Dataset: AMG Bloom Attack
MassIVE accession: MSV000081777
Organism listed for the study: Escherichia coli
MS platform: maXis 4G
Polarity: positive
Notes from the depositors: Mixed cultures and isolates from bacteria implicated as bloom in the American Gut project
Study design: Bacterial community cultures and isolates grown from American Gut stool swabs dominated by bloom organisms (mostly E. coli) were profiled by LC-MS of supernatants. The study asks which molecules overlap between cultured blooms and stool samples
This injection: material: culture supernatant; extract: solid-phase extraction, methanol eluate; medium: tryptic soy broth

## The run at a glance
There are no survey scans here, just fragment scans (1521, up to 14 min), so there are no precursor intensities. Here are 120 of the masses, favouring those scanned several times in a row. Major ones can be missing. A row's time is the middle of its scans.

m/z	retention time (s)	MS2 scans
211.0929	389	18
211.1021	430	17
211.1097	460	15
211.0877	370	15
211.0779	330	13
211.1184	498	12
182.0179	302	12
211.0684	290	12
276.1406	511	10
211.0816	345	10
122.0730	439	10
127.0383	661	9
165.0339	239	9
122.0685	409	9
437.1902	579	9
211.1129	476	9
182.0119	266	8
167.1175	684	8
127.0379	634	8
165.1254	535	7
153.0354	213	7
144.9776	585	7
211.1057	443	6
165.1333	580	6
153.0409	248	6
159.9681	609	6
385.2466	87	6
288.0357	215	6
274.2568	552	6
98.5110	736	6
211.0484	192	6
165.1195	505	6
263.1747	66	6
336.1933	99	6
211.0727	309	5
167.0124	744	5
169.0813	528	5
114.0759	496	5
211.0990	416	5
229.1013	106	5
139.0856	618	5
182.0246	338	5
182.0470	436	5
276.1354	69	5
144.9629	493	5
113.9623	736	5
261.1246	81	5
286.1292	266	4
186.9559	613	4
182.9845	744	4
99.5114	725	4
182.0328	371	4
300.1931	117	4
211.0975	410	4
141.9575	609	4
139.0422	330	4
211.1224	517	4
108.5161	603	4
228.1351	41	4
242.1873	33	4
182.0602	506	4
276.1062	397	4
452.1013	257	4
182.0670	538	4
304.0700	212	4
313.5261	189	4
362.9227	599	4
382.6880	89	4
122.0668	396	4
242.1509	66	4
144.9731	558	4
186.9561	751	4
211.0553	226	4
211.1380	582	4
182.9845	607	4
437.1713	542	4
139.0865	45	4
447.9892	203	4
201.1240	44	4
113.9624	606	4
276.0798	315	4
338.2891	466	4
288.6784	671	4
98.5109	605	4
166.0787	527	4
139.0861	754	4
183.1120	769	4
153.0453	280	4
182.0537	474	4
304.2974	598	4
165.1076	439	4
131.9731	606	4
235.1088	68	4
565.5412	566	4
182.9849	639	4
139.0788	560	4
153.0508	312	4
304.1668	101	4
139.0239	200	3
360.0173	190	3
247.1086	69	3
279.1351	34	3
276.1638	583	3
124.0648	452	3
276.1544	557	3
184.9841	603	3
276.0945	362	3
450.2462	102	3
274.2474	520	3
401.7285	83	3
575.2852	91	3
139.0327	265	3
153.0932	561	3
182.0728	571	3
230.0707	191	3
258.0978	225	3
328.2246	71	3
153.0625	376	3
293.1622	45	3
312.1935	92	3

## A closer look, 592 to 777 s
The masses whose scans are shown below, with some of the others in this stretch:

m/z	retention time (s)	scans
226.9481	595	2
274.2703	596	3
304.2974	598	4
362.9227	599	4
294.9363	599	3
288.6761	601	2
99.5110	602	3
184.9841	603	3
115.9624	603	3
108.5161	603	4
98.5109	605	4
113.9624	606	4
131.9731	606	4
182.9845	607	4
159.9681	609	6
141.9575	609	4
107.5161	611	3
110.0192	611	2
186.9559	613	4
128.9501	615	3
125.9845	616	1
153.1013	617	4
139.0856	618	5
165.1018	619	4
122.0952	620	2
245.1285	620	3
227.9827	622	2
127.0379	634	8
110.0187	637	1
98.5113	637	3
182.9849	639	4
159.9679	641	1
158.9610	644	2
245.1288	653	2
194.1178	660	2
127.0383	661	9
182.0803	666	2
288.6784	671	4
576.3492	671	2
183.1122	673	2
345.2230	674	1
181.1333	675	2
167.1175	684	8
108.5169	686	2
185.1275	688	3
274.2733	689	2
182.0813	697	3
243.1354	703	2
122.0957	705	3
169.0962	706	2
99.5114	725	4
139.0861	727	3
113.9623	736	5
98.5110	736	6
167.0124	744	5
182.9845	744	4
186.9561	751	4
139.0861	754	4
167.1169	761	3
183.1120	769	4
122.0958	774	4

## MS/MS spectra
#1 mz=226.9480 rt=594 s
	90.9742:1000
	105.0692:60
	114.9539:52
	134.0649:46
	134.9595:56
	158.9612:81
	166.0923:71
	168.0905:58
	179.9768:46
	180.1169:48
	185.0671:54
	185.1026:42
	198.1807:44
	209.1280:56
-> Likely inorganic or metal-containing ion. A better scan would help confirm this.

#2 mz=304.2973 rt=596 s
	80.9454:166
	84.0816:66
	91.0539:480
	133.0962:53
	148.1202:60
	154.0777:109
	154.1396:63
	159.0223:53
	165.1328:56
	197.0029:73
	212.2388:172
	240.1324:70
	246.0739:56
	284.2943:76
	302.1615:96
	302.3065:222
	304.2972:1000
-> [M]+ of C21H38N; a weak lead is Benzododecinium, CCCCCCCCCCCC[N+](C)(C)Cc1ccccc1 or something close to it.

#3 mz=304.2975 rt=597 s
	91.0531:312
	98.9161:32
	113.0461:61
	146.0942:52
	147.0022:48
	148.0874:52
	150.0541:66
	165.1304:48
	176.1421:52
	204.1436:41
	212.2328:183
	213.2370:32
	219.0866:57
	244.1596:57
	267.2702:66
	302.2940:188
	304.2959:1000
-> [M]+ of C21H38N; a weak lead is Benzododecinium, CCCCCCCCCCCC[N+](C)(C)Cc1ccccc1 or something close to it.

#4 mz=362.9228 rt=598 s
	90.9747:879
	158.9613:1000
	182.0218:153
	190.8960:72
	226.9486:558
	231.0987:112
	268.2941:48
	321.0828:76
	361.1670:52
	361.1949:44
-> Likely salt cluster ion.

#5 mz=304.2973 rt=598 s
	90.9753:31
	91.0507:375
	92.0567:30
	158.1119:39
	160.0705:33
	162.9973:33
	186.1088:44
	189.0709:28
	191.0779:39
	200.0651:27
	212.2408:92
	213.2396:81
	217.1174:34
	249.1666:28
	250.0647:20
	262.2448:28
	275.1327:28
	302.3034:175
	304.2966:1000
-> Tentative composition C21H38N+. A better scan would help confirm this.

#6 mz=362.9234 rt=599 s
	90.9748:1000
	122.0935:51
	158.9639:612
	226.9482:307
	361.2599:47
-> Likely salt cluster ion.

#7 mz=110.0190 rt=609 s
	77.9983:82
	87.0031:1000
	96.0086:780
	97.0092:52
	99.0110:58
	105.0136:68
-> Likely inorganic or metal-containing ion.

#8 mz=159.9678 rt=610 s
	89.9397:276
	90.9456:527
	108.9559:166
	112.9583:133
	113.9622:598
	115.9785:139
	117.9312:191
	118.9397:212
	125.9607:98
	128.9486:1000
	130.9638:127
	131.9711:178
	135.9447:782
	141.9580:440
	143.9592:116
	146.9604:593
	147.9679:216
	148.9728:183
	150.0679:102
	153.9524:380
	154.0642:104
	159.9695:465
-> Likely inorganic or metal-containing ion. A better scan would help confirm this.

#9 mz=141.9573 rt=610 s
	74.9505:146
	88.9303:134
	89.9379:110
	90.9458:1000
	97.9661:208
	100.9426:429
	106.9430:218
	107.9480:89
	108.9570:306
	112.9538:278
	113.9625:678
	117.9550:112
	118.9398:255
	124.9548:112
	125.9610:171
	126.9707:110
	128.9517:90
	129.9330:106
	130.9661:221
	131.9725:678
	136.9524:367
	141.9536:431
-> Likely inorganic or metal-containing ion.

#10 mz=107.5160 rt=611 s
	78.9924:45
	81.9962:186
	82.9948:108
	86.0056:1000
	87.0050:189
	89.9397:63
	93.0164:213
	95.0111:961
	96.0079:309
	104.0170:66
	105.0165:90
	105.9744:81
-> No annotation.

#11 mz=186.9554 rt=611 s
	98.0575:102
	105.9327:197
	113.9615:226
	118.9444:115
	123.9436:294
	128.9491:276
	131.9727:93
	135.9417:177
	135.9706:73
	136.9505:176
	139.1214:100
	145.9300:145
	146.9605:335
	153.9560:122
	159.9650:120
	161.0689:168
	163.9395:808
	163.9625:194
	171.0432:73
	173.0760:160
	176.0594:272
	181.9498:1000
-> Likely inorganic or metal-containing ion. A better scan would help confirm this.

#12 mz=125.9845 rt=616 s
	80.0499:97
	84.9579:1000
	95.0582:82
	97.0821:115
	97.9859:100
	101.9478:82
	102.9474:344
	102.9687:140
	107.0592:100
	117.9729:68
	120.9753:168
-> Likely inorganic or metal-containing ion. A better scan would help confirm this.

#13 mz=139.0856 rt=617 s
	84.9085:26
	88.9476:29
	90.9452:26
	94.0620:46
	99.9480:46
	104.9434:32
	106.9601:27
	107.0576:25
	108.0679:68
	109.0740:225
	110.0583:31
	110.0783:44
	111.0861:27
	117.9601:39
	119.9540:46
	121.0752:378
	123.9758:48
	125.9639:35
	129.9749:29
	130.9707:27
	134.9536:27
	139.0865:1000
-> Tentative composition C7H11N2O+.

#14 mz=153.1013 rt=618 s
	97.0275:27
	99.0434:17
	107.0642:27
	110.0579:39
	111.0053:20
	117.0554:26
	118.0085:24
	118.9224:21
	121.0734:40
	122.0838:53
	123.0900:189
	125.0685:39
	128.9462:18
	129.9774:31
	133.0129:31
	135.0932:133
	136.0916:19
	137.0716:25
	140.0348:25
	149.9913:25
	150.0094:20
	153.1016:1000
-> Ion formula C8H13N2O+; adduct and structure open. A better scan would help confirm this.

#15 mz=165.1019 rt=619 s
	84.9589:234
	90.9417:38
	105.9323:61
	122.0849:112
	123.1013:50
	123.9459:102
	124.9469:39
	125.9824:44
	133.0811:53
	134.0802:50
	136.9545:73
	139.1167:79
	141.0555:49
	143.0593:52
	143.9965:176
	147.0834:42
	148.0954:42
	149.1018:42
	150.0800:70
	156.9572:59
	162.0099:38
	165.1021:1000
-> Tentative composition C9H13N2O+. A better scan would help confirm this.

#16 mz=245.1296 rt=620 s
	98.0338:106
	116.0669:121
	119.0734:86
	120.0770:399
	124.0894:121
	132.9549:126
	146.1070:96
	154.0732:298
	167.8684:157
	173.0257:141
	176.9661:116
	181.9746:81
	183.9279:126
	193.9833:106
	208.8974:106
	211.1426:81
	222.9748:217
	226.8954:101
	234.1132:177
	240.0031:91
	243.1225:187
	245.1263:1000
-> Tentative composition C14H17N2O2+. A better scan would help confirm this. Much of the strong signal is not assigned to this ion.

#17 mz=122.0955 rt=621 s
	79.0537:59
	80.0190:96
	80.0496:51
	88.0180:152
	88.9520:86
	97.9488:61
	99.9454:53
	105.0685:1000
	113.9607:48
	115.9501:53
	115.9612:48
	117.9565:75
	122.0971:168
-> Ion formula C8H12N+; adduct and structure open. Likely class: Benzene and substituted derivatives. A better scan would help confirm this.
Assigned peaks:
122.0971: C8H12N+ precursor
105.0685: C8H9+
80.0496: C5H6N+
79.0537: C6H7+

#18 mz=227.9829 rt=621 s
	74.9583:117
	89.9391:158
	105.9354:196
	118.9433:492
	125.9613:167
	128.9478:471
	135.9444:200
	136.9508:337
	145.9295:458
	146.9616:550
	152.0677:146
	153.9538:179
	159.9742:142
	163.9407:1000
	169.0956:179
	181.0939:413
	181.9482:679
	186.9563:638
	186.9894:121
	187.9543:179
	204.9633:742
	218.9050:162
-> Likely inorganic or metal-containing ion. A better scan would help confirm this.

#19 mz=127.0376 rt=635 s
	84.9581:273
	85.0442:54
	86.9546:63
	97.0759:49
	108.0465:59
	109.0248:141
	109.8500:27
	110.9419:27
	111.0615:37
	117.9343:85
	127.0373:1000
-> Tentative composition C6H7O3+. A better scan would help confirm this.

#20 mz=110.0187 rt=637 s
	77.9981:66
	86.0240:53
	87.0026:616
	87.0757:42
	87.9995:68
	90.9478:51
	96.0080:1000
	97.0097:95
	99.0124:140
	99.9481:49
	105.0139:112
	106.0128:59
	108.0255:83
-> Likely inorganic or metal-containing ion.

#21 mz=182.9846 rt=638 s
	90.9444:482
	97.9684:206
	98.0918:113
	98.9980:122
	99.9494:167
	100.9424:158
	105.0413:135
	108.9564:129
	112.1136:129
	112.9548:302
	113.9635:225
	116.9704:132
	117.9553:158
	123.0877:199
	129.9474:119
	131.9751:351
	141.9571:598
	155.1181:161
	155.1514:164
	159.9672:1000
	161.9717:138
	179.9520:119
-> Likely inorganic or metal-containing ion. A better scan would help confirm this.

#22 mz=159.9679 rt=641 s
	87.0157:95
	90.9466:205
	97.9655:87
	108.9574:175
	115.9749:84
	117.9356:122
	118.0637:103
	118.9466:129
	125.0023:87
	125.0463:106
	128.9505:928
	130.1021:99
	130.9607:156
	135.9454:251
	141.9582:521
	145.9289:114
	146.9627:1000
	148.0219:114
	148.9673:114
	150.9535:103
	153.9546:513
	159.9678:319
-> Likely inorganic or metal-containing ion. A better scan would help confirm this.

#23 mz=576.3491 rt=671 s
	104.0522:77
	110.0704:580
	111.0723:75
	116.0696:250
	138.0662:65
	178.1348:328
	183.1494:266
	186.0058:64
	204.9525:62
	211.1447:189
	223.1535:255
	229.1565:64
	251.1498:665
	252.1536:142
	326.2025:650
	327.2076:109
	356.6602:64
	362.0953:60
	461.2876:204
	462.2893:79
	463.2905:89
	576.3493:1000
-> C28H46N7O6+; most likely C28H45N7O6 as [M+H]+. No structure assigned. Likely class: Polypeptides.
Ranked candidates for C28H45N7O6 [M+H]+:
CC(C)CC(NC(=O)C1CCCN1C(=O)C(CC(C)C)NC(=O)C(N)Cc1cnc[nH]1)C(=O)N1CCCC1C(=O)O, p=0.13
CCC(C)C(NC(=O)C1CCCN1C(=O)C(NC(=O)C(N)Cc1cnc[nH]1)C(C)CC)C(=O)N1CCCC1C(=O)O (in silico), p=0.04
CCC(C)C(NC(=O)C(N)Cc1cnc[nH]1)C(=O)N1CCCC1C(=O)NC(CC(C)C)C(=O)N1CCCC1C(=O)O (in silico), p=0.03
not listed, p=0.80
Assigned peaks:
576.3493: C28H46N7O6+ precursor
463.2905: C24H39N4O5+
326.2025: C11H28N5O6+
211.1447: C11H19N2O2+
183.1494: C10H19N2O+
138.0662: C6H8N3O+
116.0696: C5H10NO2+
110.0704: C5H8N3+

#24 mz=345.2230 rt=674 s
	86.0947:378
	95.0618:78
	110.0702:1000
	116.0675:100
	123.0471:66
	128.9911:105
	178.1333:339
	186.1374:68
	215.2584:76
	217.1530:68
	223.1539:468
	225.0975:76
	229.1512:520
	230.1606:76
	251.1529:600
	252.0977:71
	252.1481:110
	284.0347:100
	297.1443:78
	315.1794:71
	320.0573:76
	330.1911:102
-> Fragments with one fitting formula: 95.0618 C5H7N2+, 86.0947 C5H12N+.

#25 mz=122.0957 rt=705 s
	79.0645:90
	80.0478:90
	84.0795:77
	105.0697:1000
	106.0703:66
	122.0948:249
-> Ion formula C8H12N+; adduct and structure open.
Assigned peaks:
122.0948: C8H12N+ precursor
105.0697: C8H9+
84.0795: C5H10N+
80.0478: C5H6N+

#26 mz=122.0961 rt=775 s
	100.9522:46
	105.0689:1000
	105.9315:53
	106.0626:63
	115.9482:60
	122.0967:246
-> Ion formula C8H12N+; adduct and structure open.
Assigned peaks:
122.0967: C8H12N+ precursor
105.0689: C8H9+

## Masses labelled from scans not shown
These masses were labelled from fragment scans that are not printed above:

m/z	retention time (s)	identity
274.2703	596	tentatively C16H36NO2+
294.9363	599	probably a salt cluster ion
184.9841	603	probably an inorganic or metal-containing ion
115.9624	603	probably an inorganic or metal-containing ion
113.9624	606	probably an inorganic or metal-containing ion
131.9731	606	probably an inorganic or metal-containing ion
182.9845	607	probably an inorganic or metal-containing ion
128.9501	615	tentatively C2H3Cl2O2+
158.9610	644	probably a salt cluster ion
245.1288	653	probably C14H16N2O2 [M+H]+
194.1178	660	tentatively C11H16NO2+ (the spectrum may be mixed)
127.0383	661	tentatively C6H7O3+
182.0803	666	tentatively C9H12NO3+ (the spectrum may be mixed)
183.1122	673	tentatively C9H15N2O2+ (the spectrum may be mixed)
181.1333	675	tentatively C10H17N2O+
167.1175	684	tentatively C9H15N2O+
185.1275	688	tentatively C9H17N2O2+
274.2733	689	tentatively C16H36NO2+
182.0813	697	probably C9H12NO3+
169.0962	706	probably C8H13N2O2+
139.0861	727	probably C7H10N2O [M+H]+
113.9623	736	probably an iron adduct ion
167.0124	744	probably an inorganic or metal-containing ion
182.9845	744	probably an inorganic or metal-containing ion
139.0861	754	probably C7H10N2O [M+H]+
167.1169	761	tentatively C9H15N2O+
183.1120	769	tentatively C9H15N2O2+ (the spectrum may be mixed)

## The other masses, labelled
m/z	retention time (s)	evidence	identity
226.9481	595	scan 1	probably an inorganic or metal-containing ion
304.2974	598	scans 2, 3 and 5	tentatively Benzododecinium or an isomer, C21H38N [M]+, usually a lab contaminant
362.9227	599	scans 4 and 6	probably a salt cluster ion
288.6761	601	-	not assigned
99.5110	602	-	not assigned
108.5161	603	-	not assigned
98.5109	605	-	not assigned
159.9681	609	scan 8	probably an inorganic or metal-containing ion
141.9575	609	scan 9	probably an inorganic or metal-containing ion
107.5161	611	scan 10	not assigned
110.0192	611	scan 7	probably an inorganic or metal-containing ion
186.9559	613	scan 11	probably an inorganic or metal-containing ion
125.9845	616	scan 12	probably an inorganic or metal-containing ion
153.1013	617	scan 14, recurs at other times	probably C8H13N2O+ (perhaps background, or a peak's tail)
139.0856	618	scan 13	tentatively C7H11N2O+
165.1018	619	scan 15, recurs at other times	tentatively C9H13N2O+ (perhaps background, or a peak's tail)
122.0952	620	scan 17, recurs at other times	probably C8H12N+ (perhaps background, or a peak's tail)
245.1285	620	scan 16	tentatively C14H17N2O2+ (the spectrum may be mixed)
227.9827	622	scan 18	probably an inorganic or metal-containing ion
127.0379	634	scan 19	tentatively C6H7O3+
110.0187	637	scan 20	probably an inorganic or metal-containing ion
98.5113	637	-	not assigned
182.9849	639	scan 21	probably an inorganic or metal-containing ion
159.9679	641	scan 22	probably an inorganic or metal-containing ion
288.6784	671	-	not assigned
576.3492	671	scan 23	probably C28H45N7O6 [M+H]+
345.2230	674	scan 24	not assigned
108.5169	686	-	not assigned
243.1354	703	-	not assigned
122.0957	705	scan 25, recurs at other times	C8H12N+ (perhaps background, or a peak's tail)
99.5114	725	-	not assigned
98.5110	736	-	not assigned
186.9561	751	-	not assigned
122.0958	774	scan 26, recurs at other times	C8H12N+ (perhaps background, or a peak's tail)